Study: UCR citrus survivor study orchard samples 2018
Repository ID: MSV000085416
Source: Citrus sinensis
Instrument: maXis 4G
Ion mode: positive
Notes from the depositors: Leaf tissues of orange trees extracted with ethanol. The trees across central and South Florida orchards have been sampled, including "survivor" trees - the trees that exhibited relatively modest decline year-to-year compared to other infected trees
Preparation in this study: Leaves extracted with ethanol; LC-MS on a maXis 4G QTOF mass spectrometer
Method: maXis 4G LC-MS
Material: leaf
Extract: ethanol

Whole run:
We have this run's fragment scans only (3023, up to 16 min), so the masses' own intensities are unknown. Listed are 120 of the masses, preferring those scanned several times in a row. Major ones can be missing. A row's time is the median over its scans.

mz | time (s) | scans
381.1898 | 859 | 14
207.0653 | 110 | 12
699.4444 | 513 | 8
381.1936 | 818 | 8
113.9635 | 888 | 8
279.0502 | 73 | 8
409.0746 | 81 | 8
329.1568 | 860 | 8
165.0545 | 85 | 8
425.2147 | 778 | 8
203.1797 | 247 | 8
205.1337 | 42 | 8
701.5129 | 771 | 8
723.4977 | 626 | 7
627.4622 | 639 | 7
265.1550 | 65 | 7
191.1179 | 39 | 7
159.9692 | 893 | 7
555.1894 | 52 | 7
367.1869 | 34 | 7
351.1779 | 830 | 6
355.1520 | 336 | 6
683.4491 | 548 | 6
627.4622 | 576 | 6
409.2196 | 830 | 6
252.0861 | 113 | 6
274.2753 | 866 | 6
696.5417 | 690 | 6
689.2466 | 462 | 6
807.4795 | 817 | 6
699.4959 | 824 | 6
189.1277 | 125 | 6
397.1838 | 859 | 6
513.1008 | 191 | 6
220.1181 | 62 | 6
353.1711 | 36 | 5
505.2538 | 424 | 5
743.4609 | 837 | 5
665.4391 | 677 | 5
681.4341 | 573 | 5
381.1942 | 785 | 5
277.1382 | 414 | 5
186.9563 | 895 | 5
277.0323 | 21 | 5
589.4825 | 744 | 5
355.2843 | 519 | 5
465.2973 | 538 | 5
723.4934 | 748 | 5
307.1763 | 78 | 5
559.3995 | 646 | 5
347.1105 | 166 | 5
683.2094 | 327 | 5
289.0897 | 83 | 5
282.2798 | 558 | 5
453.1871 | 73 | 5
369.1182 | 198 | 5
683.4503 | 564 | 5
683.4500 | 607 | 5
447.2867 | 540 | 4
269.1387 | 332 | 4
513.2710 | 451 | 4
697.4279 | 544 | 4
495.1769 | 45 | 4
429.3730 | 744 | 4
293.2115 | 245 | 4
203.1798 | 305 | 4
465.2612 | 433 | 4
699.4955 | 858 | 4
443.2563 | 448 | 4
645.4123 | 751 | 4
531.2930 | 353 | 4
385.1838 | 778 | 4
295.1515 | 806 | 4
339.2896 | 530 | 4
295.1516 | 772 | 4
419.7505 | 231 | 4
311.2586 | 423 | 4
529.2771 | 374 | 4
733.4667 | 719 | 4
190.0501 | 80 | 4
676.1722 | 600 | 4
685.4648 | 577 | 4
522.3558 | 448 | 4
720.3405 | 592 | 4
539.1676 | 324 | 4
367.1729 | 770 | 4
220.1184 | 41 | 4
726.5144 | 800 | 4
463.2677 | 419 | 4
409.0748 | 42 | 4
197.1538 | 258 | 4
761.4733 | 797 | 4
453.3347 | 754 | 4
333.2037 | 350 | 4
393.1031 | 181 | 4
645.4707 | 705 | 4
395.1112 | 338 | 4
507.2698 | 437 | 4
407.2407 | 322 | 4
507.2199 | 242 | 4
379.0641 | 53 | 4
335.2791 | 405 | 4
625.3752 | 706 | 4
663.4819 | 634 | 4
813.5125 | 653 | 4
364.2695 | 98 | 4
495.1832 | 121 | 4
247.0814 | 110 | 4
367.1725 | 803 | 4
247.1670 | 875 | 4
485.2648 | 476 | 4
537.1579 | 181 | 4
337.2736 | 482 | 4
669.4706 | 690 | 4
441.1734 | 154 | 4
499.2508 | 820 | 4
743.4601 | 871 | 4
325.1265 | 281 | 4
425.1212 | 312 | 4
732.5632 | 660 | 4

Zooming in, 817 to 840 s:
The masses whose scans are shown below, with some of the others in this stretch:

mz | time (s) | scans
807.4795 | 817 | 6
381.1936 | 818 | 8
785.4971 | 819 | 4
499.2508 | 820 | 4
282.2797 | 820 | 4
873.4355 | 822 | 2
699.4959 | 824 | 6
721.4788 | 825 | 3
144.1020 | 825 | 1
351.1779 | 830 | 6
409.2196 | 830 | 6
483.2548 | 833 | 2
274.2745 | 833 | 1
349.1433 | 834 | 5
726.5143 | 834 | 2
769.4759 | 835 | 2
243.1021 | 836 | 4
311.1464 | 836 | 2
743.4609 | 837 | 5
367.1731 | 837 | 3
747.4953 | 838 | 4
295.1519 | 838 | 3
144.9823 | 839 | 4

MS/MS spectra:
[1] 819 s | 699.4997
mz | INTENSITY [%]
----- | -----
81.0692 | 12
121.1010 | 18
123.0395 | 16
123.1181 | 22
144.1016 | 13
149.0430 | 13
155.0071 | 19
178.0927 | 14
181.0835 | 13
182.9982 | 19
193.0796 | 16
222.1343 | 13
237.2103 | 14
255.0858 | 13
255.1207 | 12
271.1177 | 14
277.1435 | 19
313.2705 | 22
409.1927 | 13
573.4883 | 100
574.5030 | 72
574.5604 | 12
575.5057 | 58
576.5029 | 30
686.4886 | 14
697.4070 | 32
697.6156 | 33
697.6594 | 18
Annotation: Best ion formula, uncertain: C39H72O8P+. A better scan would help confirm this.

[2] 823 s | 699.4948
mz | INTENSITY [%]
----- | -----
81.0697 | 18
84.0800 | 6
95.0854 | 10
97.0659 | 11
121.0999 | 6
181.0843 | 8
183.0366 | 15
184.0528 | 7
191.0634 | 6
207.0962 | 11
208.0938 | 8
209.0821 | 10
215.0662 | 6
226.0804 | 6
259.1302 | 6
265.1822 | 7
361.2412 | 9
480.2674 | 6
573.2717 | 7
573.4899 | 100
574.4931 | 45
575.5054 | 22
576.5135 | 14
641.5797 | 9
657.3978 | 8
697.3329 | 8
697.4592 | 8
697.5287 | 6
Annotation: Likely CCCCCC=CCC=CCCCCCCCC(=O)OC(COC(=O)CCCCCCCC=CCCCCCC)COP(=O)(O)OCC or a close isomer (C39H71O8P, [M+H]+). Confidence 0.75.
Chance of each structure for C39H71O8P [M+H]+: 14% CCCCCC=CCC=CCCCCCCCC(=O)OC(COC(=O)CCCCCCCC=CCCCCCC)COP(=O)(O)OCC; 9% CCCC=CCCCCCCCC(=O)OCC(COP(=O)(O)OCC)OC(=O)CCCCCCCCCC=CCC=CCCCCCC; 7% CCCCC=CCC=CCCCCCCCC(=O)OC(COC(=O)CCCCCCCC=CCCCCCCC)COP(=O)(O)OCC; 7% CCC=CCC=CCC=CCCCCCCCCCC(=O)OC(COC(=O)CCCCCCCCCCCCC)COP(=O)(O)OCC; 5% CCCCC=CCCCCCCCC(=O)OCC(COP(=O)(O)OCC)OC(=O)CCCCCCCCCC=CCC=CCCCCC; 58% something else
Annotated peaks: 575.5054: C37H67O4+; 573.4899: C37H65O4+; 259.1302: C9H24O6P+; 95.0854: C7H11+; 81.0697: C6H9+

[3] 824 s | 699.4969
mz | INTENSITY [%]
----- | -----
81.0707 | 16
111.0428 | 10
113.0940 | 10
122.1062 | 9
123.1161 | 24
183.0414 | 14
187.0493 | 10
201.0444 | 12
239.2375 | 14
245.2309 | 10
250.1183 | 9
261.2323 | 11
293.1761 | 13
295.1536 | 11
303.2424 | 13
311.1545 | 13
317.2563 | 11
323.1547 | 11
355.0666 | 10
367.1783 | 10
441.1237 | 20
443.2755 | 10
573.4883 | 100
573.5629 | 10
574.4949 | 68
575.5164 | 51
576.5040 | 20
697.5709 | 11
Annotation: Ion C39H72O8P+, likely [M+H]+ of C39H71O8P; structure open. Confidence 0.75.
Chance of each structure for C39H71O8P [M+H]+: 10% CCCCC=CCC=CCCCCCCCC(=O)OC(COC(=O)CCCCCCCC=CCCCCCCC)COP(=O)(O)OCC; 8% CCCCCC=CCC=CCCCCCCCC(=O)OC(COC(=O)CCCCCCCC=CCCCCCC)COP(=O)(O)OCC; 8% CCC=CCC=CCC=CCCCCCCCC(=O)OC(COC(=O)CCCCCCCCCCCCCCC)COP(=O)(O)OCC; 7% CCCC=CCC=CCCCCCCCC(=O)OC(COC(=O)CCCCCCCC=CCCCCCCCC)COP(=O)(O)OCC; 7% CCC=CCC=CCC=CCCCCCCCCCC(=O)OC(COC(=O)CCCCCCCCCCCCC)COP(=O)(O)OCC; 60% something else
Annotated peaks: 574.4949: C37H66O4+•; 573.4883: C37H65O4+; 443.2755: C20H44O8P+; 295.1536: C16H23O5+; 239.2375: C16H31O+; 183.0414: C5H12O5P+; 123.1161: C9H15+; 81.0707: C6H9+

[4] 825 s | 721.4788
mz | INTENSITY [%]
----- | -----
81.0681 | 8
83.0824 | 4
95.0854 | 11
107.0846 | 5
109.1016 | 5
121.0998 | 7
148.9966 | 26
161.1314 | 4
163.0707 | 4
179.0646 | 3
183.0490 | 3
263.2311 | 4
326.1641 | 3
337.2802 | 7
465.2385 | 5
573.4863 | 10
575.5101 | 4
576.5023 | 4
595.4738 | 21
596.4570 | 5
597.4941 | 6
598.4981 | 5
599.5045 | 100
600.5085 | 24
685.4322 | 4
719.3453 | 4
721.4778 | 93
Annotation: Appears at about the same time as scan 2, and the two masses fit one molecule, C39H71O8P, as [M+H]+ there and [M+Na]+ here. That would make the ion C39H71NaO8P+.

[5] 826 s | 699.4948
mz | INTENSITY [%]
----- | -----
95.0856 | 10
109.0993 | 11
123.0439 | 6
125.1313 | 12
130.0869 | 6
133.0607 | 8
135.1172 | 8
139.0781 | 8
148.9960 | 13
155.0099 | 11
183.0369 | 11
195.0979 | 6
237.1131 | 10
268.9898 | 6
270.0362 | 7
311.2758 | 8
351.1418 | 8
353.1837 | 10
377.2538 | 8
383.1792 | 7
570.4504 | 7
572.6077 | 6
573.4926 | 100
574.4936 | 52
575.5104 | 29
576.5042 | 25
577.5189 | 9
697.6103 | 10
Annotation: Best ion formula, uncertain: C39H72O8P+. A better scan would help confirm this.

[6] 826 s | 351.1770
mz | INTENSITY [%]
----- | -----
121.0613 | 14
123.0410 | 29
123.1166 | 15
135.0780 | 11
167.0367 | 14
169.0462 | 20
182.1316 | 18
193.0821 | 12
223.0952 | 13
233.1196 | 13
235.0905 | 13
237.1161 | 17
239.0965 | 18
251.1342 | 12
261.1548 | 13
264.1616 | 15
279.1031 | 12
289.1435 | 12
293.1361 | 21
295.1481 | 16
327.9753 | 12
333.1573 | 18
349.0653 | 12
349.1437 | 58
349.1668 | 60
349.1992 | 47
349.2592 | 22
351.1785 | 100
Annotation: Best ion formula, uncertain: C17H28NaO6+. This spectrum alone may not be enough to confirm it. Some main peaks are unassigned, so the spectrum may be mixed.

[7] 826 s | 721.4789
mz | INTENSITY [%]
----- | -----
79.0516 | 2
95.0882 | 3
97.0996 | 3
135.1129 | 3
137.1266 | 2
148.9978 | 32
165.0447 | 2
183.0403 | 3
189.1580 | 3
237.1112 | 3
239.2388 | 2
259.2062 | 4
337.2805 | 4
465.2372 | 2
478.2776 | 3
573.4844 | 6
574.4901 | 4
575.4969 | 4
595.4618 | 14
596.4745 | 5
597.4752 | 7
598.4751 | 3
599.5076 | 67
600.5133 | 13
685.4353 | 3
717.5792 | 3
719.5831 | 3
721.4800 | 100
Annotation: Comes out with scan 2, and together they fit one molecule, C39H71O8P, as [M+H]+ there and [M+Na]+ here. So this ion is probably C39H71NaO8P+.

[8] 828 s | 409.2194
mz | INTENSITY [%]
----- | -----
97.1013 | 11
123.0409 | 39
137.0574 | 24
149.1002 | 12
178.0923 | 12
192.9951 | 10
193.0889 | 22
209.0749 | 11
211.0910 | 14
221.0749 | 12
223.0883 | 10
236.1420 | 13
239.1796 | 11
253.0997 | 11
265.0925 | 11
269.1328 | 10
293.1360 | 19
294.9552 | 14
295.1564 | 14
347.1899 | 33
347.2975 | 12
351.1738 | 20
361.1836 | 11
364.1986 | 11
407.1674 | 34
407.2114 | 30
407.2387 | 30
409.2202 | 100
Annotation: Neutral losses: CH3NO to 364.1986. Low-mass fragments fit 97.1013 C7H13+.

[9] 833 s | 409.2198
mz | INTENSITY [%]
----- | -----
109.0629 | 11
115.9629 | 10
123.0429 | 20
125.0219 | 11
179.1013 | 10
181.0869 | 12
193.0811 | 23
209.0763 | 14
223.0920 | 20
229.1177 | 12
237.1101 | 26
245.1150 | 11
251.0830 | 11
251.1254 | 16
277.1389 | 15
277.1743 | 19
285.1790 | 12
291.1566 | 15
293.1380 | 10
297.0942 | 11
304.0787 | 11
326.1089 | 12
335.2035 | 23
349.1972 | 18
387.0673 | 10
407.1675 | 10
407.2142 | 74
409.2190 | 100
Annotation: Best ion formula, uncertain: C20H34NaO7+. This spectrum alone may not be enough to confirm it.

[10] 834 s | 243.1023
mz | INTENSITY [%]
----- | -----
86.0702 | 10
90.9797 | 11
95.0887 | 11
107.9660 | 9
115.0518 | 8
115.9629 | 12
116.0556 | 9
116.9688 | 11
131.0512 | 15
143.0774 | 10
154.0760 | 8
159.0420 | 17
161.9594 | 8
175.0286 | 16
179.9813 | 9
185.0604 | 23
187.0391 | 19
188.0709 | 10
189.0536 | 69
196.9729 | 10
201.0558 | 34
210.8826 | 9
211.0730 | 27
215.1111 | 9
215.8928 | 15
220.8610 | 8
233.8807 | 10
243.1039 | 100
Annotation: Neutral losses: C3H6 to 201.0558, C4H8 to 187.0391.

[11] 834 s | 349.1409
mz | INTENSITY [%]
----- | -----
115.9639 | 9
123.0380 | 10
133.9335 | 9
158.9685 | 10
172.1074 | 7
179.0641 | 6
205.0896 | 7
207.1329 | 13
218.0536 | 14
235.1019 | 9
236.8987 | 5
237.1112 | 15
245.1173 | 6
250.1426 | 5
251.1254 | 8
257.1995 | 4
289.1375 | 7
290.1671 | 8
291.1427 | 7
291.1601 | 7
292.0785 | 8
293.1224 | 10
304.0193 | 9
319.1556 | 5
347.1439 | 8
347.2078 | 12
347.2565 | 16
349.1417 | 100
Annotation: Ion formula C20H22NaO4+; adduct and structure open. This ion alone may not settle the call.

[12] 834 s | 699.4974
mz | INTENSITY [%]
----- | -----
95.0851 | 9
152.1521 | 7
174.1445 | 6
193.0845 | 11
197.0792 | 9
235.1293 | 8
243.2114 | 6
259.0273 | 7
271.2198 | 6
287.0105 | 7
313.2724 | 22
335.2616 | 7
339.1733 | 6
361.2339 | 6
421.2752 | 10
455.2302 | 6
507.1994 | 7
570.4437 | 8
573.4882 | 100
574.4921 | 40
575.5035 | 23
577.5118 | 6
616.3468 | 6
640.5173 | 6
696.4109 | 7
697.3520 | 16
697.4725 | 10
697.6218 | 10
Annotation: Likely CCC=CCC=CCC=CCCCCCCCC(=O)OC(COC(=O)CCCCCCCCCCCCCCC)COP(=O)(O)OCC or a close isomer (C39H71O8P, [M+H]+). Confidence 0.75. Likely class: Glycerophospholipids.
Chance of each structure for C39H71O8P [M+H]+: 19% CCC=CCC=CCC=CCCCCCCCC(=O)OC(COC(=O)CCCCCCCCCCCCCCC)COP(=O)(O)OCC; 9% CCCC=CCCCCCCCC(=O)OCC(COP(=O)(O)OCC)OC(=O)CCCCCCCCCC=CCC=CCCCCCC; 7% CCCCC=CCC=CCCCCCCCC(=O)OC(COC(=O)CCCCCCCC=CCCCCCCC)COP(=O)(O)OCC; 7% CCC=CCC=CCC=CCCCCCCCCCC(=O)OC(COC(=O)CCCCCCCCCCCCC)COP(=O)(O)OCC; 5% CCCCCC=CCC=CCCCCCCCC(=O)OC(COC(=O)CCCCCCCC=CCCCCCC)COP(=O)(O)OCC; 53% something else
Annotated peaks: 575.5035: C37H67O4+; 573.4882: C37H65O4+; 313.2724: C19H37O3+; 243.2114: C18H27+; 95.0851: C7H11+

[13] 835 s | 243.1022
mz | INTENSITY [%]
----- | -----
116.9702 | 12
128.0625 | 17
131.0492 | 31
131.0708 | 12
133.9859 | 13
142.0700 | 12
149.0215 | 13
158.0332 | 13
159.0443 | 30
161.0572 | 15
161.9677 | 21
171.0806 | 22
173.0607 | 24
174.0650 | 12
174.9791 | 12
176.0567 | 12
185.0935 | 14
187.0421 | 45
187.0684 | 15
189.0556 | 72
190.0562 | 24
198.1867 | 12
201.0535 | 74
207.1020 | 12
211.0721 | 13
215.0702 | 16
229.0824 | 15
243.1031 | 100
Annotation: Neutral losses: C2H4 to 215.0702.

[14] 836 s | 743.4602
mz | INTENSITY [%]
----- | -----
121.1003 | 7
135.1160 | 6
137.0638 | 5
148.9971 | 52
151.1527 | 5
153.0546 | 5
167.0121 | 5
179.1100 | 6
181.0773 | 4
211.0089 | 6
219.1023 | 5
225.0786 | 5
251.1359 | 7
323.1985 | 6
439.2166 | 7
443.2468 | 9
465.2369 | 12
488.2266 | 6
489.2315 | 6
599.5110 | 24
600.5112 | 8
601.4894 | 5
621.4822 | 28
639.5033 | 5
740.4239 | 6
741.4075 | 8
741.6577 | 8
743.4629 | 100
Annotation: Best ion formula, uncertain: C41H69NaO8P+. This ion alone may not settle the call.

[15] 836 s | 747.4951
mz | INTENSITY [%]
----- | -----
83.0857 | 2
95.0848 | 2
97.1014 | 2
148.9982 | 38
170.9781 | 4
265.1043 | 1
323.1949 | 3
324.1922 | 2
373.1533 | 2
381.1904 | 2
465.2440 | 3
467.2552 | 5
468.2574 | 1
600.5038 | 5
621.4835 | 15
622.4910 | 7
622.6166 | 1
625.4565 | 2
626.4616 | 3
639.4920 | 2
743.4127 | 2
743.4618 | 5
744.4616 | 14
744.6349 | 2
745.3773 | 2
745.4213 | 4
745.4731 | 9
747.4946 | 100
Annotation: Ion C41H73NaO8P+, likely [M+Na]+ of C41H73O8P; structure open. Confidence 0.90.
Chance of each structure for C41H73O8P [M+Na]+: 24% CCC=CCC=CCC=CCCCCCCCC(=O)OC(COC(=O)CCCCCCCC=CCCCCCCCC)COP(=O)(O)OCC; 7% CCCC=CCC=CCCCCCCCC(=O)OCC(COP(=O)(O)OCC)OC(=O)CCCCCCCCCC=CCC=CCCCCC; 69% something else
Annotated peaks: 747.4946: C41H73NaO8P+ precursor; 467.2552: C25H40O6P+; 373.1533: C19H27NaO4P+; 148.9982: C2H7NaO4P+; 97.1014: C7H13+; 95.0848: C7H11+; 83.0857: C6H11+

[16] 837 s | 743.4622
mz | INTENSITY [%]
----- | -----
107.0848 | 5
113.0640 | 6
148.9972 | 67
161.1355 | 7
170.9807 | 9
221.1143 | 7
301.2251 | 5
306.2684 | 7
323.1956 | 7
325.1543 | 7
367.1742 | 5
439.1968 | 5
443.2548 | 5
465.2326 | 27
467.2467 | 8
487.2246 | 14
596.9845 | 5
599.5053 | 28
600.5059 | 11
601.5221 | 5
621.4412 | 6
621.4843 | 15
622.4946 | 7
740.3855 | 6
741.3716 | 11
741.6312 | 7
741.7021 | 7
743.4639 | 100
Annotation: Best ion formula, uncertain: C41H69NaO8P+. This ion alone may not settle the call. Confidence 0.76.
Annotated peaks: 743.4639: C41H69NaO8P+ precursor; 622.4946: C39H67NaO4+•; 621.4843: C39H66NaO4+; 599.5053: C39H67O4+; 325.1543: C15H27NaO4P+; 221.1143: C11H18NaO3+; 170.9807: C4H5NaO4P+; 148.9972: C2H7NaO4P+; 107.0848: C8H11+

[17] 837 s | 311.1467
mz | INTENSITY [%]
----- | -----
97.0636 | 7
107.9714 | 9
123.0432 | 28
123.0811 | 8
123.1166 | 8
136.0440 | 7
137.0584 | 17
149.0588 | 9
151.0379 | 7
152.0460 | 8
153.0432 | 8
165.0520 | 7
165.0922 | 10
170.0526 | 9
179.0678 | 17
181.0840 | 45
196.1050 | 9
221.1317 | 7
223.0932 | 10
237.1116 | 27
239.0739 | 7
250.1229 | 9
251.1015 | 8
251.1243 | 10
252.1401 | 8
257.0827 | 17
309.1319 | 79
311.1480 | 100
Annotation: Best ion formula, uncertain: C14H24NaO6+. Confidence 0.61.
Annotated peaks: 311.1480: C14H24NaO6+ precursor; 251.1243: C12H20NaO4+ (loss of C2H4O2); 237.1116: C13H17O4+; 223.0932: C10H16NaO4+ (loss of C4H8O2); 181.0840: C8H14NaO3+; 179.0678: C8H12NaO3+; 165.0520: C7H10NaO3+; 152.0460: C8H8O3+•; 151.0379: C8H7O3+; 149.0588: C9H9O2+; 123.1166: C9H15+; 123.0811: C8H11O+; 123.0432: C7H7O2+

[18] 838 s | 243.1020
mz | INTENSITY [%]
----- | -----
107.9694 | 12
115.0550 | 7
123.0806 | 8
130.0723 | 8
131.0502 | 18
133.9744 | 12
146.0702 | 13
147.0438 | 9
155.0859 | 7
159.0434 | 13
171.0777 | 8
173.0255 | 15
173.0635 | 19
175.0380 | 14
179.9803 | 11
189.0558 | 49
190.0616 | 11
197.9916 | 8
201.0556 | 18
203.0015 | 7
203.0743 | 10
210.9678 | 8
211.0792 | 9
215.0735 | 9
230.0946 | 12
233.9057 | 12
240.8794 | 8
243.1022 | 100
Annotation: Ion formula C15H15O3+; adduct and structure open.

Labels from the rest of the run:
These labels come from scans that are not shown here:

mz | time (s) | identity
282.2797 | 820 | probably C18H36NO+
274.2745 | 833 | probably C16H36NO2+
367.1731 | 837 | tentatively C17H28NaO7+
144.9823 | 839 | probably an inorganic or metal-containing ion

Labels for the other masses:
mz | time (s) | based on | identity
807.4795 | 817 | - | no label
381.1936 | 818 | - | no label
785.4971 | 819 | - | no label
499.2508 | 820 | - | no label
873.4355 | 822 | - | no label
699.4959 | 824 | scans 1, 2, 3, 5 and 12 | likely CCCCCC=CCC=CCCCCCCCC(=O)OC(COC(=O)CCCCCCCC=CCCCCCC)COP(=O)(O)OCC or an isomer, C39H71O8P [M+H]+
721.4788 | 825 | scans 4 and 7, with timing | probably [M+Na]+ of the molecule that gives 699.4959 (C39H71O8P)
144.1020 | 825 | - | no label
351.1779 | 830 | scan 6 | tentatively C17H28NaO6+ (the spectrum may be mixed)
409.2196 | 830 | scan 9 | tentatively C20H34NaO7+
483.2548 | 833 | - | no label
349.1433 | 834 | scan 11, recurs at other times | probably C20H22NaO4+ (perhaps background, or a peak's tail)
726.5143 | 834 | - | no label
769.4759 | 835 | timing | probably [M+2Na-H]+ of the molecule that gives 747.4953 (C41H73O8P)
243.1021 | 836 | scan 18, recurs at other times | probably C15H15O3+ (perhaps background, or a peak's tail)
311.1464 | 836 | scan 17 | tentatively C14H24NaO6+
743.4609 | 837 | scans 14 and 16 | tentatively C41H69NaO8P+
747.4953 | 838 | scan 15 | probably C41H73O8P [M+Na]+
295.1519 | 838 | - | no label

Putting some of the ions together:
- At 824 s, 2 masses probably come from one molecule, likely CCCCCC=CCC=CCCCCCCCC(=O)OC(COC(=O)CCCCCCCC=CCCCCCC)COP(=O)(O)OCC or an isomer (C39H71O8P): 699.4959 [M+H]+ and 721.4788 [M+Na]+.
- At 838 s, 2 masses probably come from one molecule, C41H73O8P: 747.4953 [M+Na]+ and 769.4759 [M+2Na-H]+.